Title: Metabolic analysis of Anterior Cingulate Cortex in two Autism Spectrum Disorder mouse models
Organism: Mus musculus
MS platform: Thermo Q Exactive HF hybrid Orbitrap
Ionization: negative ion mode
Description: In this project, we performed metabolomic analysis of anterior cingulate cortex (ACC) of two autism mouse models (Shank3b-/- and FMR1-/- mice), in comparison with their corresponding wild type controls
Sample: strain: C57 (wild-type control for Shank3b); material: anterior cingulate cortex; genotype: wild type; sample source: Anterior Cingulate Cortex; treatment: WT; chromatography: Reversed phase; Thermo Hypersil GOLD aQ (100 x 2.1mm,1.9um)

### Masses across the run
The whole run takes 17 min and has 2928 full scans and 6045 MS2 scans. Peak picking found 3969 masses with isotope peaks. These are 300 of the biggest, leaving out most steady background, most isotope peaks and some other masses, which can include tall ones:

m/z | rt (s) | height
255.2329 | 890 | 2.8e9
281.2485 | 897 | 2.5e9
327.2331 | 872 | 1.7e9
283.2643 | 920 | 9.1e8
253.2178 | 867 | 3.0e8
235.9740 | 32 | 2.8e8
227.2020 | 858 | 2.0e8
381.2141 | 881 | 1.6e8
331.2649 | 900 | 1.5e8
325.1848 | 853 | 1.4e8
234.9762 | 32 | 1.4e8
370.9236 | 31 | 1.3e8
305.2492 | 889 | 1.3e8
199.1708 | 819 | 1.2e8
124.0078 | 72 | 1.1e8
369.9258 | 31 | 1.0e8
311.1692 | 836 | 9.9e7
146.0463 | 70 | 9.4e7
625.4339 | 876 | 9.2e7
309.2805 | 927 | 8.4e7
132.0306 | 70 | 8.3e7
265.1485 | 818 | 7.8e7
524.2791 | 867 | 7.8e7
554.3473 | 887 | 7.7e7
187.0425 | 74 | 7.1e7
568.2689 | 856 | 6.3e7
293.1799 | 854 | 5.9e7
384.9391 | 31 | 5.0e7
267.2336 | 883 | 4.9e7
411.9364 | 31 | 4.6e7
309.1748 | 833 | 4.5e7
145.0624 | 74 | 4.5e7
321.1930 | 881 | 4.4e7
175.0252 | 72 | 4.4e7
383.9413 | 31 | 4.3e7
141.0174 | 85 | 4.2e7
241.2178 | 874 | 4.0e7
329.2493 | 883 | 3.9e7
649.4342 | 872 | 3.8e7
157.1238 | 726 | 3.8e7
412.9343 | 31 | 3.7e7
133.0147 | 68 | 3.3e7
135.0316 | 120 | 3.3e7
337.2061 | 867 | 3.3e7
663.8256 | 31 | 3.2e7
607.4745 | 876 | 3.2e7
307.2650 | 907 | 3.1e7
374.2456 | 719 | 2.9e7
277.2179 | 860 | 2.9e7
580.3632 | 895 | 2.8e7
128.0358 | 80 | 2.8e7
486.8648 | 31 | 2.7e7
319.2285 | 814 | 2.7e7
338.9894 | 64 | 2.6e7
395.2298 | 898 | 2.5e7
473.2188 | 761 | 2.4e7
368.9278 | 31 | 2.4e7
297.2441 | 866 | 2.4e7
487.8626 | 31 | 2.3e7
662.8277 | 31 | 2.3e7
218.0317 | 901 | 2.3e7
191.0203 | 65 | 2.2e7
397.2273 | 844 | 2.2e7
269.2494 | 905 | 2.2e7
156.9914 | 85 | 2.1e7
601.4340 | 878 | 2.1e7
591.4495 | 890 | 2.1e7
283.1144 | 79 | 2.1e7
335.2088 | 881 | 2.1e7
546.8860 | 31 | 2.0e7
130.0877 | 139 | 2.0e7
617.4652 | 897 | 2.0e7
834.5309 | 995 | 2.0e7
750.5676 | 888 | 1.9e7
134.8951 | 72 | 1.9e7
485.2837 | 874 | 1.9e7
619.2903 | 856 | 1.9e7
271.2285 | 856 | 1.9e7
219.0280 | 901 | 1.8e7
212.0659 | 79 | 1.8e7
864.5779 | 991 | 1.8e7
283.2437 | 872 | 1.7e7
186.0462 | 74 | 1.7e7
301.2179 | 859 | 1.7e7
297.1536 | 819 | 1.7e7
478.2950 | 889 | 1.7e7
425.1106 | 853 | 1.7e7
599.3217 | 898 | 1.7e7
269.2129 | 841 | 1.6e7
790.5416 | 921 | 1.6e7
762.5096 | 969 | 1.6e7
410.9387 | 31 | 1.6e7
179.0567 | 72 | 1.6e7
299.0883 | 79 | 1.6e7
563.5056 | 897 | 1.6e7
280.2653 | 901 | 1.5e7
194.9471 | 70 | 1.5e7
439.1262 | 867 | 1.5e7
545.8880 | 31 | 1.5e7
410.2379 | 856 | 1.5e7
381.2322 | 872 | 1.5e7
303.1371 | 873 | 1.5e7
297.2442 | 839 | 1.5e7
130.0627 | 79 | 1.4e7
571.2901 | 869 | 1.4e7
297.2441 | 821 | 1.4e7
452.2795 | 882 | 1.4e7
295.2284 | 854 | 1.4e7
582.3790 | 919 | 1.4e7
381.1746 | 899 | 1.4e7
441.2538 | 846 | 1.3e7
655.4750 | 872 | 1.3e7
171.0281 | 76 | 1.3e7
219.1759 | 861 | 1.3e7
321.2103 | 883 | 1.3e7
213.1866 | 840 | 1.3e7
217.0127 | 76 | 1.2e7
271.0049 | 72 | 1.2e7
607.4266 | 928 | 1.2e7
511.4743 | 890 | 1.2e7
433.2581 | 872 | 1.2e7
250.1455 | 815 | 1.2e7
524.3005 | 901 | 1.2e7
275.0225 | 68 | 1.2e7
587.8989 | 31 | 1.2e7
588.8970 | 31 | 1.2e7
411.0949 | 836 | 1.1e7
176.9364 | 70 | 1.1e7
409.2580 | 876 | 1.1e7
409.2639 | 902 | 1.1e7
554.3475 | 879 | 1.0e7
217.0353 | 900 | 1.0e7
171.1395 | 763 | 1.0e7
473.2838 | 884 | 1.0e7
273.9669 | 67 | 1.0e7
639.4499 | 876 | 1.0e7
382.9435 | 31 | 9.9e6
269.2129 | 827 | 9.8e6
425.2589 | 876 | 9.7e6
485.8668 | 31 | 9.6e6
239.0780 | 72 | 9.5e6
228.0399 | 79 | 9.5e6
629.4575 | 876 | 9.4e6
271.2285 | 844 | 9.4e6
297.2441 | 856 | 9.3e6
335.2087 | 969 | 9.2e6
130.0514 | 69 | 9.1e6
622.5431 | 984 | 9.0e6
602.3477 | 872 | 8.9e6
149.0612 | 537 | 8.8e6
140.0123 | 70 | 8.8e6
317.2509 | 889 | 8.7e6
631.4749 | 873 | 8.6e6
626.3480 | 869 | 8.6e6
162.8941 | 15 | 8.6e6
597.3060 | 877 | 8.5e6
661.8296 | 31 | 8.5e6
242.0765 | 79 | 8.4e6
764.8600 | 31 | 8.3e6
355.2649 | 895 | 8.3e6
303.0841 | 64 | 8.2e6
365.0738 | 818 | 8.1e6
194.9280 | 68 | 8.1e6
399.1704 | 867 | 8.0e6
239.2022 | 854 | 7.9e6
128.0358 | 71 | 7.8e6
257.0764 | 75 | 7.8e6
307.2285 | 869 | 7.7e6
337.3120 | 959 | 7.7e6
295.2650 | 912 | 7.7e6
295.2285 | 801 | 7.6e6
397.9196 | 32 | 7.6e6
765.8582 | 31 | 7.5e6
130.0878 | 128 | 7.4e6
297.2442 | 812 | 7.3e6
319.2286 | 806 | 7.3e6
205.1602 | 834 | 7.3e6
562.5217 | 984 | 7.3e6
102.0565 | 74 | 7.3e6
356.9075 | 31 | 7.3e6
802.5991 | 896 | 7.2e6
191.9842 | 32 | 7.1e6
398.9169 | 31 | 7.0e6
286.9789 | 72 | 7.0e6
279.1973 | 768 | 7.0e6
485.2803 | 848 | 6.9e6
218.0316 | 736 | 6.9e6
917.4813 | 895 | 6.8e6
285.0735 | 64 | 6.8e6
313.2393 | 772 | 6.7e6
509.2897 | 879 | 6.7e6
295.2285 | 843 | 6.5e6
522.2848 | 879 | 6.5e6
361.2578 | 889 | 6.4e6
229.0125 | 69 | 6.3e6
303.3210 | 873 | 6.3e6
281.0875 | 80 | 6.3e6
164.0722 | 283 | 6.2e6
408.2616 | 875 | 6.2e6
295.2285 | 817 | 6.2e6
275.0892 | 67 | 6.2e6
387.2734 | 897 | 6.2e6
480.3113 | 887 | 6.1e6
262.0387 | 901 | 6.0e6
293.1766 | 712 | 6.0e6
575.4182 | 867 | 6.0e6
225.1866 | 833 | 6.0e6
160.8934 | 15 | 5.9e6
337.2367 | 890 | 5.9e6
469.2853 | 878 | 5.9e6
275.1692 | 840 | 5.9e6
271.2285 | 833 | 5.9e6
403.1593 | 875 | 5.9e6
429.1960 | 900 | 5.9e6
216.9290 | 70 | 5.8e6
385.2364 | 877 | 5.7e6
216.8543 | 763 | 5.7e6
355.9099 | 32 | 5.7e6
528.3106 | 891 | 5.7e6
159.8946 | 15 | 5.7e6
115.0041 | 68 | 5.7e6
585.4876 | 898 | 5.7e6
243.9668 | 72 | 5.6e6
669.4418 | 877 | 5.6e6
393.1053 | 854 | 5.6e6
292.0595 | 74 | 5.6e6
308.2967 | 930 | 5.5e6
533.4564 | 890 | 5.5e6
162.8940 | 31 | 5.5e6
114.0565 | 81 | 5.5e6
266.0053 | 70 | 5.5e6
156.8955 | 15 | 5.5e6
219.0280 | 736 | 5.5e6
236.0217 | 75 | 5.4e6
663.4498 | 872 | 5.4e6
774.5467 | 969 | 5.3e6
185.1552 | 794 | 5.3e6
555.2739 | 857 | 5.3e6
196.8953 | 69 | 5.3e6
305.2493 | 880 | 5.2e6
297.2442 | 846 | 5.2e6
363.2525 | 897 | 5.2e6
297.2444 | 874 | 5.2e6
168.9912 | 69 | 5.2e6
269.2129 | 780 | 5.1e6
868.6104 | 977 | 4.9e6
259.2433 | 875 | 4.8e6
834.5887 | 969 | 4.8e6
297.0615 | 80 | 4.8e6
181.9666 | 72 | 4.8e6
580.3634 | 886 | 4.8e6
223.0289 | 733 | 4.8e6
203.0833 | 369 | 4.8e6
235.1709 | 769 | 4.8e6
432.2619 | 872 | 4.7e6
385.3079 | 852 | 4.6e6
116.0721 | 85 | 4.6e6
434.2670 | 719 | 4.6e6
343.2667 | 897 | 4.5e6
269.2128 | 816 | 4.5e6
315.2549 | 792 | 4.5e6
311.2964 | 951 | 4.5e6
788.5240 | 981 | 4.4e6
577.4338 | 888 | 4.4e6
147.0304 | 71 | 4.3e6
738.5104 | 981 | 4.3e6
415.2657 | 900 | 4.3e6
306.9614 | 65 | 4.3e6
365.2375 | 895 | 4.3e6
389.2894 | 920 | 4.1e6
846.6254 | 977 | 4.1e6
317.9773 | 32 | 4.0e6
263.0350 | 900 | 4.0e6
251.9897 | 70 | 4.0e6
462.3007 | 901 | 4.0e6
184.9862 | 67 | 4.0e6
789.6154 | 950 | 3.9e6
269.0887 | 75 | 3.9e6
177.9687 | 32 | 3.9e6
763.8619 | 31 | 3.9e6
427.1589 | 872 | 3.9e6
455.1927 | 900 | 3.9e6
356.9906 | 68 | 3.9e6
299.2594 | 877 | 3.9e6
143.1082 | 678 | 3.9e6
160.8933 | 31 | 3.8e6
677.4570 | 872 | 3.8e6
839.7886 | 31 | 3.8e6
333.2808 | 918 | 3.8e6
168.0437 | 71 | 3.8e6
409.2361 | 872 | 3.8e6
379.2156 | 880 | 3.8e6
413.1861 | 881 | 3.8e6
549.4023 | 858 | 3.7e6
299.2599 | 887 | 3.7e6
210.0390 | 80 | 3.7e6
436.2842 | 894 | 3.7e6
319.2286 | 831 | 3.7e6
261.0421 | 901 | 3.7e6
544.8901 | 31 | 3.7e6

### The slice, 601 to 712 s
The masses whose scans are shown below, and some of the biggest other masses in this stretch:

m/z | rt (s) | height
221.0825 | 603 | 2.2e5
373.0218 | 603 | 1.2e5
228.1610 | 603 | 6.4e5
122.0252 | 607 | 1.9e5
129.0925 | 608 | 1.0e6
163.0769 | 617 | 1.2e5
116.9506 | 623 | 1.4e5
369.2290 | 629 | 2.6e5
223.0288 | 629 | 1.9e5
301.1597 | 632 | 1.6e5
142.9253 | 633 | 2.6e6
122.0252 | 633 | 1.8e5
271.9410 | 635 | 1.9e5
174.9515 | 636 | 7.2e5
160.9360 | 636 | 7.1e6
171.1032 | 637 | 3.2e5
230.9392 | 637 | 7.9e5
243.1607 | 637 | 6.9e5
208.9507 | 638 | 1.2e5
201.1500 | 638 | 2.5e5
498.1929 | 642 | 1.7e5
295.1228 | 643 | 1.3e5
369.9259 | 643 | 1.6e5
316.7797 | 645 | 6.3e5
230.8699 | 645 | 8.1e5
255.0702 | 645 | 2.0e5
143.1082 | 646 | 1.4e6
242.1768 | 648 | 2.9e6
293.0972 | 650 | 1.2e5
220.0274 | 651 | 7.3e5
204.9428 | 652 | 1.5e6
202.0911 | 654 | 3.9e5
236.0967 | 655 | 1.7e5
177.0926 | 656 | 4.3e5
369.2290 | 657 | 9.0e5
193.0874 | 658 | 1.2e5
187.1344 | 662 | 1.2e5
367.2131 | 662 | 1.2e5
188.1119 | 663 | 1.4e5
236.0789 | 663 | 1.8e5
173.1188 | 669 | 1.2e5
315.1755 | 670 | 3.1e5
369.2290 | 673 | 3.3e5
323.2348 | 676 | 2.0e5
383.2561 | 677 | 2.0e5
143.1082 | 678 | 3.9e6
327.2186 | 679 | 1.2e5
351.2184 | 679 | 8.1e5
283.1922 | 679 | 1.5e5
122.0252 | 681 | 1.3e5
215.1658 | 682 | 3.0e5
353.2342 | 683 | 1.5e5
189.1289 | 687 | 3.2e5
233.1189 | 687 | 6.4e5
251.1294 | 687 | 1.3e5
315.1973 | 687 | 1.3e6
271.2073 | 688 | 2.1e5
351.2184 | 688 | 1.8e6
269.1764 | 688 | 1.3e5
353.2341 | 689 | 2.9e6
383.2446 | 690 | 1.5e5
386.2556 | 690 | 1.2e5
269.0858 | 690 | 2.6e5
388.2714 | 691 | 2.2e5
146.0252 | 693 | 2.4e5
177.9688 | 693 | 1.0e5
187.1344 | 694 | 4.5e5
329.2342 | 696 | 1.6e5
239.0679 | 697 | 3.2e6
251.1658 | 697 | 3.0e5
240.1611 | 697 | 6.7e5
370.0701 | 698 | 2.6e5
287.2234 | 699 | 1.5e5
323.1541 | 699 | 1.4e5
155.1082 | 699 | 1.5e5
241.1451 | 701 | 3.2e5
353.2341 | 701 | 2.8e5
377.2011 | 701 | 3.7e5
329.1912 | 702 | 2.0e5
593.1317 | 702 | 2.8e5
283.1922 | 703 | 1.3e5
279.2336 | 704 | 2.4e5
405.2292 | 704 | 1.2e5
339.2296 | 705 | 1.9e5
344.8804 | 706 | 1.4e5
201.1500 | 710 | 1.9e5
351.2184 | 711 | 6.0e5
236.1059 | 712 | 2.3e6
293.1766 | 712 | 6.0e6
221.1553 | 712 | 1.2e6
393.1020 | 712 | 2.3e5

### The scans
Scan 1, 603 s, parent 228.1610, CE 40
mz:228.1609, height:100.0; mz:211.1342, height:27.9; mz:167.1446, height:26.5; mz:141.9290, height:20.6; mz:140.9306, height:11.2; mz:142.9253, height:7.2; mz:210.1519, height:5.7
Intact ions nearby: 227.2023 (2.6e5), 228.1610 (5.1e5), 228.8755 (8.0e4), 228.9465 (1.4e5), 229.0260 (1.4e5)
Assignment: Likely formula C12H23NO3 ([M-H]-, ion C12H22NO3-).
Structure candidates for C12H23NO3 [M-H]-, most likely first:
12-amino-12-oxododecanoic acid, NC(=O)CCCCCCCCCCC(=O)O (in silico): 0.20
other: 0.80
Assigned peaks:
167.1446 C11H19O- (CH3NO2 lost)
211.1342 C12H19O3- (NH3 lost)
228.1609 precursor

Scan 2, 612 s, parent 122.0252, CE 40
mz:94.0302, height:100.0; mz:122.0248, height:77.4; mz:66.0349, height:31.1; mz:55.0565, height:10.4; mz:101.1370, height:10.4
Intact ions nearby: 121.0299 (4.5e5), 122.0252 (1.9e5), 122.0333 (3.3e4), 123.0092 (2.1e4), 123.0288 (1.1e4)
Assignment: Likely formula C6H5NO2 ([M-H]-, ion C6H4NO2-).
Structure candidates for C6H5NO2 [M-H]-, most likely first:
3-Hydroxyisonicotinaldehyde, O=Cc1ccncc1O: 0.11
4-oxo-1H-pyridine-2-carbaldehyde, O=Cc1cc(=O)cc[nH]1: 0.05
1-ethenylpyrrole-2,3-dione, C=CN1C=CC(=O)C1=O: 0.03
other: 0.81
Assigned peaks:
66.0349 C4H4N- (C2O2 lost)
94.0302 C5H4NO- (CO lost)
122.0248 precursor

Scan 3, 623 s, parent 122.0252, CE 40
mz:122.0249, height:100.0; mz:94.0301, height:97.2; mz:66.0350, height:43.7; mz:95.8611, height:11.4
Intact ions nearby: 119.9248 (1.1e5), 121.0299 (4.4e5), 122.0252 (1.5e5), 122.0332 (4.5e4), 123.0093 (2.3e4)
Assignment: Likely formula C6H5NO2 ([M-H]-, ion C6H4NO2-).
Assigned peaks:
66.0350 C4H4N- (C2O2 lost)
94.0301 C5H4NO- (CO lost)
122.0249 precursor

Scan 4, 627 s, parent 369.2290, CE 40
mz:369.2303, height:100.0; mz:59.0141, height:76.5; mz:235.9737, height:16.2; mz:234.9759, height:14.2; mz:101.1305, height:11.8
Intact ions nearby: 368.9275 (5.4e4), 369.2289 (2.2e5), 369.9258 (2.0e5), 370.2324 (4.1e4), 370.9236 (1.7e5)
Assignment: Ion formula C20H33O6-; adduct and structure open.
Structure candidates for C19H32O4 [M+HCOO]-, most likely first:
1-Acetoxy-2-hydroxy-16-heptadecyn-4-one, C#CCCCCCCCCCCCC(=O)CC(O)COC(C)=O: 0.07
other: 0.93
Assigned peaks:
59.0141 C2H3O2-
369.2303 precursor

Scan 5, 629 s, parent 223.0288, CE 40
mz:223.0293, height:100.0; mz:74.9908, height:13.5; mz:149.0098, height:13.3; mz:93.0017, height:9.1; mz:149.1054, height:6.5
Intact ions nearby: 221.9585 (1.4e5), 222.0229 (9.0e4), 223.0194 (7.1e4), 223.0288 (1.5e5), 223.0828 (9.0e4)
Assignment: Ion formula C7H11O6S-; adduct and structure open.
Assigned peaks:
74.9908 C2H3OS- (C5H8O5 lost)
93.0017 C2H5O2S- (C5H6O4 lost)
149.0098 C4H5O6- (C3H6S lost)
223.0293 precursor

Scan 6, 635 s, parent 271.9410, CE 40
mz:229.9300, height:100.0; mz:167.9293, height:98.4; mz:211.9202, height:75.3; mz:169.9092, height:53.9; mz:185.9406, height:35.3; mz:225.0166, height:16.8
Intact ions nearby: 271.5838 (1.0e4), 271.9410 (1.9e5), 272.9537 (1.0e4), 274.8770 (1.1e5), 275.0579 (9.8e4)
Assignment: Reads as inorganic or metal-containing ion.

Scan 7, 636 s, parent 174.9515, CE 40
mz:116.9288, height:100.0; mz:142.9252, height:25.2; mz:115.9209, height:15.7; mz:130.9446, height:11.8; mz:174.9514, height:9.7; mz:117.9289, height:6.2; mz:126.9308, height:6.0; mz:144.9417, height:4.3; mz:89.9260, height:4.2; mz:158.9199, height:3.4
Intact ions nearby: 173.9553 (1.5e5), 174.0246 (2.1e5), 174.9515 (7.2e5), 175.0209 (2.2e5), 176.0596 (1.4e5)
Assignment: Reads as inorganic or metal-containing ion.

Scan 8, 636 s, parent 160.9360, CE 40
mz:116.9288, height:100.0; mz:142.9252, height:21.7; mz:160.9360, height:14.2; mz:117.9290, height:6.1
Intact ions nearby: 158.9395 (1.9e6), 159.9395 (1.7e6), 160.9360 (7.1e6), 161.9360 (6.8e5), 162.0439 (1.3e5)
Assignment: Reads as inorganic or metal-containing ion.

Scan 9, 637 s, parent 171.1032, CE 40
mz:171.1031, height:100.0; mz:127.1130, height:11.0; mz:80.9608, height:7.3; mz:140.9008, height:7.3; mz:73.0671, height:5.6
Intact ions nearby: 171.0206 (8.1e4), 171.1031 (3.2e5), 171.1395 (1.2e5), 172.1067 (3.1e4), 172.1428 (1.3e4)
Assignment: Ion formula C9H15O3-; adduct and structure open.

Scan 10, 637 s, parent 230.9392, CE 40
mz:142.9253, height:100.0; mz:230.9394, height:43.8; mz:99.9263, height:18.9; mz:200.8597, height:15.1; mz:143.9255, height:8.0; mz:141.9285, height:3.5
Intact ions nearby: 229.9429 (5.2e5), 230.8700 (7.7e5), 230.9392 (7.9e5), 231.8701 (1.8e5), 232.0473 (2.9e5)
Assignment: Reads as inorganic or metal-containing ion. The spectrum may be mixed.

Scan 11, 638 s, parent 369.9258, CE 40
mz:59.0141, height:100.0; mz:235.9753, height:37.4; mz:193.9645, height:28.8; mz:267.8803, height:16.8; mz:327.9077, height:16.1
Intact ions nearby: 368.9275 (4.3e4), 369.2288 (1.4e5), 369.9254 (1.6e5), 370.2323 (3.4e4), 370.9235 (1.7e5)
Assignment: Reads as inorganic or metal-containing ion. The spectrum may be mixed.

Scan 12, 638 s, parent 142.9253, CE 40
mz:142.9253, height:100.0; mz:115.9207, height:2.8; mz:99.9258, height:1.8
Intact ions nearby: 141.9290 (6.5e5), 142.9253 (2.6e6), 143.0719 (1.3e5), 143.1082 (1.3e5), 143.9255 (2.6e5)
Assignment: Tentative composition C3BrN2-.

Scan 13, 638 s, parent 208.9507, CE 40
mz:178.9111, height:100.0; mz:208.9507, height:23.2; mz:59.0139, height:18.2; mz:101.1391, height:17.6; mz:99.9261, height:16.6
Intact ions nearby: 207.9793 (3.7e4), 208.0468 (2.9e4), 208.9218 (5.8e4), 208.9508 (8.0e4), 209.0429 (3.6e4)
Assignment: Reads as inorganic or metal-containing ion. The spectrum may be mixed.

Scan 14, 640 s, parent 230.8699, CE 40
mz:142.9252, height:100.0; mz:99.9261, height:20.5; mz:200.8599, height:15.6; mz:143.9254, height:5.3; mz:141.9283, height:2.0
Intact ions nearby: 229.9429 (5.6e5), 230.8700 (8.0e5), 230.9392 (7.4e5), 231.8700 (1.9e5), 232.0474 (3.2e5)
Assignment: Reads as inorganic or metal-containing ion. The spectrum may be mixed.

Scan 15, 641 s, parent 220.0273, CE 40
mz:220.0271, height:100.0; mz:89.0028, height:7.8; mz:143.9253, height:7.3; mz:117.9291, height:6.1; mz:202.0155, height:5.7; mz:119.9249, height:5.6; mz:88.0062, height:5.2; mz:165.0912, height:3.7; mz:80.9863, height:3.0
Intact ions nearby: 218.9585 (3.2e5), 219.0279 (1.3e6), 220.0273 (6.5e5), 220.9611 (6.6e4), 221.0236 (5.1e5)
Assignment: Reads as inorganic or metal-containing ion. A better scan would help confirm this.

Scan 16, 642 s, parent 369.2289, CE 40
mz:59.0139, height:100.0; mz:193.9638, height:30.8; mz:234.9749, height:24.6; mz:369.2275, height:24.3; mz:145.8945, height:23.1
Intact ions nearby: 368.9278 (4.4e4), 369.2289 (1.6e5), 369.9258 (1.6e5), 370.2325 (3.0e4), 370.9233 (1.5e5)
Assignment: Tentative composition C20H33O6-. A better scan would help confirm this. The spectrum may be mixed.
Structure candidates for C19H32O4 [M+HCOO]-, most likely first:
1-Acetoxy-2-hydroxy-16-heptadecyn-4-one, C#CCCCCCCCCCCCC(=O)CC(O)COC(C)=O: 0.27
other: 0.73
Assigned peaks:
59.0139 C2H3O2-
369.2275 precursor

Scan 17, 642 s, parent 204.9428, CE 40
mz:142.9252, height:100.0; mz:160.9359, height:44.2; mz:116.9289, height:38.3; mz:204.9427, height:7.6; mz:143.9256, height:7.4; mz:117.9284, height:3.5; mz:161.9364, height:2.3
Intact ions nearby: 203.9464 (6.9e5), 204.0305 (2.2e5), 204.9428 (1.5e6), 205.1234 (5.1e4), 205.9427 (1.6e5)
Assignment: Reads as inorganic or metal-containing ion.

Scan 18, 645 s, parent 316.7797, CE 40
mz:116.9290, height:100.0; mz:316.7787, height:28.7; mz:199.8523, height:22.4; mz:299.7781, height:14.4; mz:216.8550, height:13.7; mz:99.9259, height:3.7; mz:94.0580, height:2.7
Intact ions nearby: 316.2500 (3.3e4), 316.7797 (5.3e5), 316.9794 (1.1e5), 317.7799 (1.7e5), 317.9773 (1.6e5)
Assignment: Reads as inorganic or metal-containing ion.

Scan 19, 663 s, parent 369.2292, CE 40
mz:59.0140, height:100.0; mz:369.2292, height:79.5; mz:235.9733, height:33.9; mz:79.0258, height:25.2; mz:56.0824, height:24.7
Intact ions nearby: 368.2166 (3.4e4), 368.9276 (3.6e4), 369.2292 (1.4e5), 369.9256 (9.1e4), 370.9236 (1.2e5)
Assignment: Ion formula C20H33O6-; adduct and structure open.
Assigned peaks:
59.0140 C2H3O2-
369.2292 precursor

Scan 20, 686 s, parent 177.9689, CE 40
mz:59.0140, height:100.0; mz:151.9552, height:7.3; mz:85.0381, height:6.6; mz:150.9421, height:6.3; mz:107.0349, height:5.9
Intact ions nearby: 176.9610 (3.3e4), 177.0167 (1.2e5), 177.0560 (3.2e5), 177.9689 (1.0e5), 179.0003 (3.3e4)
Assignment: No confident formula. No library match.

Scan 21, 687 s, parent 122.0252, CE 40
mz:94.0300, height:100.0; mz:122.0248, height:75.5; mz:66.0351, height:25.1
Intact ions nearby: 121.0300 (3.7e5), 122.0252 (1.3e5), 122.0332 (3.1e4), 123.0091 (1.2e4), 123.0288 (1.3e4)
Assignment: Likely formula C6H5NO2 ([M-H]-, ion C6H4NO2-).
Structure candidates for C6H5NO2 [M-H]-, most likely first:
1H-pyrrole-2,5-dicarbaldehyde, O=Cc1ccc(C=O)[nH]1: 0.08
1H-pyrrole-2,4-dicarbaldehyde, O=Cc1c[nH]c(C=O)c1: 0.06
other: 0.86
Assigned peaks:
66.0351 C4H4N- (C2O2 lost)
94.0300 C5H4NO- (CO lost)
122.0248 precursor

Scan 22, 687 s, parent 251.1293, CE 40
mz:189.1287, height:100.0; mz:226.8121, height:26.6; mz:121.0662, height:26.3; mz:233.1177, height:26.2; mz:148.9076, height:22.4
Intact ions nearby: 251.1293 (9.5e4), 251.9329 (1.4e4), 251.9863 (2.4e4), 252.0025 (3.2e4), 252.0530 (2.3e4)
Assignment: Ion formula C14H19O4-; adduct and structure open.
Assigned peaks:
121.0662 C8H9O- (C6H10O3 lost)
189.1287 C13H17O- (CH2O3 lost)

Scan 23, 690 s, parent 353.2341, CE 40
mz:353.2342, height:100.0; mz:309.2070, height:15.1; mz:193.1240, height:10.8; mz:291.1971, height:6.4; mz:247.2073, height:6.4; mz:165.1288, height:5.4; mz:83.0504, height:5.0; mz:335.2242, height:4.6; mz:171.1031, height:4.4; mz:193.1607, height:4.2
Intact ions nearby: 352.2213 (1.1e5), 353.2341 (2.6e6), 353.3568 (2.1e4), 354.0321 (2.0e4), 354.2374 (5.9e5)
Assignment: Level 2: dinoprost | C20H34O5 | [M-H]- | CCCCCC(O)C=CC1C(O)CC(O)C1CC=CCCCC(=O)O. Compound class: Lipids and lipid-like molecules > Fatty Acyls.
Assigned peaks:
83.0504 C5H7O-
165.1288 C11H17O- (C9H16O4 lost)
171.1031 C9H15O3- (C11H18O2 lost)
193.1240 C12H17O2- (C8H16O3 lost)
193.1607 C13H21O- (C7H12O4 lost)
247.2073 C17H27O- (C3H6O4 lost)
291.1971 C18H27O3- (C2H6O2 lost)
309.2070 C18H29O4- (C2H4O lost)
335.2242 C20H31O4- (H2O lost)
353.2342 precursor

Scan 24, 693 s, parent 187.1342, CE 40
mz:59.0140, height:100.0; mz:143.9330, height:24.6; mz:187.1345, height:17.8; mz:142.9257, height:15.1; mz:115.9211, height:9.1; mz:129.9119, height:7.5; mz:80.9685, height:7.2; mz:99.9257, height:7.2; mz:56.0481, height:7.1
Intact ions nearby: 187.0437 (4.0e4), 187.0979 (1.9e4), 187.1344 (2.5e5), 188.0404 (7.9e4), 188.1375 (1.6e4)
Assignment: Ion formula C10H19O3-; adduct and structure open.
Assigned peaks:
59.0140 C2H3O2- (C8H16O lost)
187.1345 precursor

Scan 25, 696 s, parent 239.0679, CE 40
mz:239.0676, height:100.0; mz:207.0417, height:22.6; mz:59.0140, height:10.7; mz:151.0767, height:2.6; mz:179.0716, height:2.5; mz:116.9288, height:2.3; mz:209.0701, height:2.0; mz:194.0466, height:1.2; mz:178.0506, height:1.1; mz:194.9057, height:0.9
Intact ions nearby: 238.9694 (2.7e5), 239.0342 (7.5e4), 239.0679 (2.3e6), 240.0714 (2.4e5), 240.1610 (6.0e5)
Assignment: Ion formula C10H11N2O5-; adduct and structure open. Class: Phenols.
Assigned peaks:
59.0140 C2H3O2- (C8H8N2O3 lost)
151.0767 C9H11O2- (CN2O3 lost)
178.0506 C9H8NO3- (CH3NO2 lost)
194.0466 C9H8NO4- (CH3NO lost)
207.0417 C9H7N2O4- (CH4O lost)
239.0676 precursor

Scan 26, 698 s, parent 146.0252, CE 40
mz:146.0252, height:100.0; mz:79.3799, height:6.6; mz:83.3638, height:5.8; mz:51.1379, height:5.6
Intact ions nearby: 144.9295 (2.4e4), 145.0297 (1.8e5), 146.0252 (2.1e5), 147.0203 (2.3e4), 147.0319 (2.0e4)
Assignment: Tentative composition C8H4NO2-. A better scan would help confirm this.

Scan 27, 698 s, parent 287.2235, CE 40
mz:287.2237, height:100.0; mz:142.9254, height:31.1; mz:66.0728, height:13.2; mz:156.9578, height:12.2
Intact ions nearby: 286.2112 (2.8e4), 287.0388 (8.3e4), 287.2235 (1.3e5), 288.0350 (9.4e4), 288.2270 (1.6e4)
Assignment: Tentative composition C16H31O4-.

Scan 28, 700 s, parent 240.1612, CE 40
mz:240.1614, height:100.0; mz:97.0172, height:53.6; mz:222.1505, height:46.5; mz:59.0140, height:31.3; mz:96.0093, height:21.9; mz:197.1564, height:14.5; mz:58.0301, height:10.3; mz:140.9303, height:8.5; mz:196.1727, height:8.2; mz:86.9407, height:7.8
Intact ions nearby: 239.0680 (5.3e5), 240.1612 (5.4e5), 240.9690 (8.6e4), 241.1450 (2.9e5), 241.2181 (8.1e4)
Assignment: Likely formula C13H23NO3 ([M-H]-, ion C13H22NO3-).
Assigned peaks:
58.0301 C2H4NO- (C11H18O2 lost)
59.0140 C2H3O2- (C11H19NO lost)
96.0093 C4H2NO2- (C9H20O lost)
97.0172 C4H3NO2-•
222.1505 C13H20NO2- (H2O lost)
240.1614 precursor

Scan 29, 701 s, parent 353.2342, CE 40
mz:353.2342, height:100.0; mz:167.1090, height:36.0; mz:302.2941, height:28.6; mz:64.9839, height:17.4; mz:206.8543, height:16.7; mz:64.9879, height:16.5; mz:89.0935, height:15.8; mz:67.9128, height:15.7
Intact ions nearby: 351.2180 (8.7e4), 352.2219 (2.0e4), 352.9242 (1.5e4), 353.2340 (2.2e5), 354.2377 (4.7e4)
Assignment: Tentative composition C20H33O5-.

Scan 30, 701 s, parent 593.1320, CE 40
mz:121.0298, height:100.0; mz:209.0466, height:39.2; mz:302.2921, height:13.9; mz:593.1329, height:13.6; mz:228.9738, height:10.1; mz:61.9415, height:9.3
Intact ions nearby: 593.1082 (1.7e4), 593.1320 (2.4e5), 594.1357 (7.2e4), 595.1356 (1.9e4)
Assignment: Tentative composition C30H25O13-.
Assigned peaks:
121.0298 C7H5O2-
209.0466 C10H9O5-
593.1329 precursor

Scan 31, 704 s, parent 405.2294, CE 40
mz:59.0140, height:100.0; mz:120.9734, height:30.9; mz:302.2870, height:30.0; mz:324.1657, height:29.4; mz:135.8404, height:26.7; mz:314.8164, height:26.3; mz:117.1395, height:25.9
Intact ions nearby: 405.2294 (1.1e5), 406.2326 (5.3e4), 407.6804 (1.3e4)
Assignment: Tentative composition C23H33O6-. Some main peaks are unassigned, so the spectrum may be mixed.

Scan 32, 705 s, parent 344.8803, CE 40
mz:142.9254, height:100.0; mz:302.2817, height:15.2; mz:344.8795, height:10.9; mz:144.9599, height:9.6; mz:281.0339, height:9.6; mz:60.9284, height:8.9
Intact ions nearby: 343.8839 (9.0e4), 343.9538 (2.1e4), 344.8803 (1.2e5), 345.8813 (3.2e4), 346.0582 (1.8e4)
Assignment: Reads as inorganic or metal-containing ion.

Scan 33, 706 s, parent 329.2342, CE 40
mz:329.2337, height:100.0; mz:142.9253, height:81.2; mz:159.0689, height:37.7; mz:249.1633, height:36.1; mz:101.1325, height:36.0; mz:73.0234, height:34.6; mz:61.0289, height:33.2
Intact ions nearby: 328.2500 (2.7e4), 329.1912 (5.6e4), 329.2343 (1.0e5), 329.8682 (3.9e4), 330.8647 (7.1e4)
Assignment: Tentative composition C18H33O5-. Some main peaks are unassigned, so the spectrum may be mixed. The spectrum may be mixed.

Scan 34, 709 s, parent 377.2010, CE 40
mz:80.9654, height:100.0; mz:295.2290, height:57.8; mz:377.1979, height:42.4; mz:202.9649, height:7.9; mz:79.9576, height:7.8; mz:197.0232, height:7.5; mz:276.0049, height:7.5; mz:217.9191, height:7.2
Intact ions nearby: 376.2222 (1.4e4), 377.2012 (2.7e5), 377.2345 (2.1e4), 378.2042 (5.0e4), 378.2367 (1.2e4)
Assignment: Ion formula C18H33O6S-; adduct and structure open.
Assigned peaks:
80.9654 HO3S-
295.2290 C18H31O3- (H2O3S lost)
377.1979 precursor

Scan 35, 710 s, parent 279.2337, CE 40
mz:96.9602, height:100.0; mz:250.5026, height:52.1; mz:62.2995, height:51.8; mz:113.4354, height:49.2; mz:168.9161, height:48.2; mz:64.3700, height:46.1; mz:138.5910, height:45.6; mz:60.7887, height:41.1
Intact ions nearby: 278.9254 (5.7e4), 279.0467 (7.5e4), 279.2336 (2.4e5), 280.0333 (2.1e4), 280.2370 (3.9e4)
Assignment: Ion formula C18H31O2-; adduct and structure open. A better scan would help confirm this. Some main peaks are unassigned, so the spectrum may be mixed.

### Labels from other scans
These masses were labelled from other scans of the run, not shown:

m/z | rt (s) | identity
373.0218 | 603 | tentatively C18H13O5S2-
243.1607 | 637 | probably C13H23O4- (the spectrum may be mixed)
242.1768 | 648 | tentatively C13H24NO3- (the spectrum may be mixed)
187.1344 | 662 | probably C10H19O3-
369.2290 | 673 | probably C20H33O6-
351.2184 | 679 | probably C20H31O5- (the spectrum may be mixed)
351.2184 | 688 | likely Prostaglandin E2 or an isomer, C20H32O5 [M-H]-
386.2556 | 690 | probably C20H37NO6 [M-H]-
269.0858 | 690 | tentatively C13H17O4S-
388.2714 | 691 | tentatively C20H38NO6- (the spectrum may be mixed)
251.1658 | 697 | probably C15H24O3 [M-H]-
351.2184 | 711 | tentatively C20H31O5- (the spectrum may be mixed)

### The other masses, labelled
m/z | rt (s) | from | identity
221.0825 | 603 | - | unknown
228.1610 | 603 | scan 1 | probably C12H23NO3 [M-H]-
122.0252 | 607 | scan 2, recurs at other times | probably C6H5NO2 [M-H]- (perhaps background, or a peak's tail)
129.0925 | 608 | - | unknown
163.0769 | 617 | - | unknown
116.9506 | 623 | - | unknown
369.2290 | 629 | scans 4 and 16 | C20H33O6-
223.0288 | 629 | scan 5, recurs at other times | C7H11O6S- (perhaps background, or a peak's tail)
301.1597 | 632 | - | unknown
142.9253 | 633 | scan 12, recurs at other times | tentatively C3BrN2- (perhaps background, or a peak's tail)
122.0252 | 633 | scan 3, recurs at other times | probably C6H5NO2 [M-H]- (perhaps background, or a peak's tail)
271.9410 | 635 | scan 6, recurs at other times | probably an inorganic or metal-containing ion (perhaps background, or a peak's tail)
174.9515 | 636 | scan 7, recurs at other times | probably an inorganic or metal-containing ion (perhaps background, or a peak's tail)
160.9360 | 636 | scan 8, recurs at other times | probably an inorganic or metal-containing ion (perhaps background, or a peak's tail)
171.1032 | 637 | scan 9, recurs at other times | probably C9H15O3- (perhaps background, or a peak's tail)
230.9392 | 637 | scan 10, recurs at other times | probably an inorganic or metal-containing ion (perhaps background, or a peak's tail)
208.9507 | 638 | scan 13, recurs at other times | probably an inorganic or metal-containing ion (perhaps background, or a peak's tail)
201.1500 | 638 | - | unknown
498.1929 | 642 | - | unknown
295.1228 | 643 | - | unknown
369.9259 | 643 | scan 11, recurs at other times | probably an inorganic or metal-containing ion (perhaps background, or a peak's tail)
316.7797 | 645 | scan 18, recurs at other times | probably an inorganic or metal-containing ion (perhaps background, or a peak's tail)
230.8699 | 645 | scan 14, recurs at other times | probably an inorganic or metal-containing ion (perhaps background, or a peak's tail)
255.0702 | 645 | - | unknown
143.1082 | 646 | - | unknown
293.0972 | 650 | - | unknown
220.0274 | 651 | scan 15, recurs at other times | probably an inorganic or metal-containing ion (perhaps background, or a peak's tail)
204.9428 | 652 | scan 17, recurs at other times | probably an inorganic or metal-containing ion (perhaps background, or a peak's tail)
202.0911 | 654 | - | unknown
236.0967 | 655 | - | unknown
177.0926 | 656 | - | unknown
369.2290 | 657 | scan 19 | C20H33O6-
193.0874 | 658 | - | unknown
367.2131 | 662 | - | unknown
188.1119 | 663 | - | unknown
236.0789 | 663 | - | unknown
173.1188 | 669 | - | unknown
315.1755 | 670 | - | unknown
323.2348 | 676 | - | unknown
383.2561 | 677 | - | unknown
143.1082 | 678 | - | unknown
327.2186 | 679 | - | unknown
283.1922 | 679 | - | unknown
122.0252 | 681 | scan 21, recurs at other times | probably C6H5NO2 [M-H]- (perhaps background, or a peak's tail)
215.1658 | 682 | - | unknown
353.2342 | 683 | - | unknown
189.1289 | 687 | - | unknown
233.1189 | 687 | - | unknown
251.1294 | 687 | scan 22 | C14H19O4-
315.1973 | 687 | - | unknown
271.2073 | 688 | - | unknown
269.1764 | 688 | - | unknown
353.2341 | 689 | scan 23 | putatively dinoprost, C20H34O5 [M-H]-
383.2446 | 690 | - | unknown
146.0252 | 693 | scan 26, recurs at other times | tentatively C8H4NO2- (perhaps background, or a peak's tail)
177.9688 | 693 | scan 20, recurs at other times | unknown (perhaps background, or a peak's tail)
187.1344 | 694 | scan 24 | C10H19O3-
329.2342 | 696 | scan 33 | tentatively C18H33O5- (the spectrum may be mixed)
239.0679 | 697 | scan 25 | C10H11N2O5-
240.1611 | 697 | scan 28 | probably C13H23NO3 [M-H]-
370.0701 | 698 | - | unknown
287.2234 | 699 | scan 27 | tentatively C16H31O4-
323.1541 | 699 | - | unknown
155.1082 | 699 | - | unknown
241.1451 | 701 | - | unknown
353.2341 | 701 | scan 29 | tentatively C20H33O5-
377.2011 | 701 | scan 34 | C18H33O6S-
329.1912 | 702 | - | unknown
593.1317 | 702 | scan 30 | tentatively C30H25O13-
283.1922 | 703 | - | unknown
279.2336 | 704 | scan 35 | probably C18H31O2- (the spectrum may be mixed)
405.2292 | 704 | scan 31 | tentatively C23H33O6- (the spectrum may be mixed)
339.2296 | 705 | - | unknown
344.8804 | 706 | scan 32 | probably an inorganic or metal-containing ion
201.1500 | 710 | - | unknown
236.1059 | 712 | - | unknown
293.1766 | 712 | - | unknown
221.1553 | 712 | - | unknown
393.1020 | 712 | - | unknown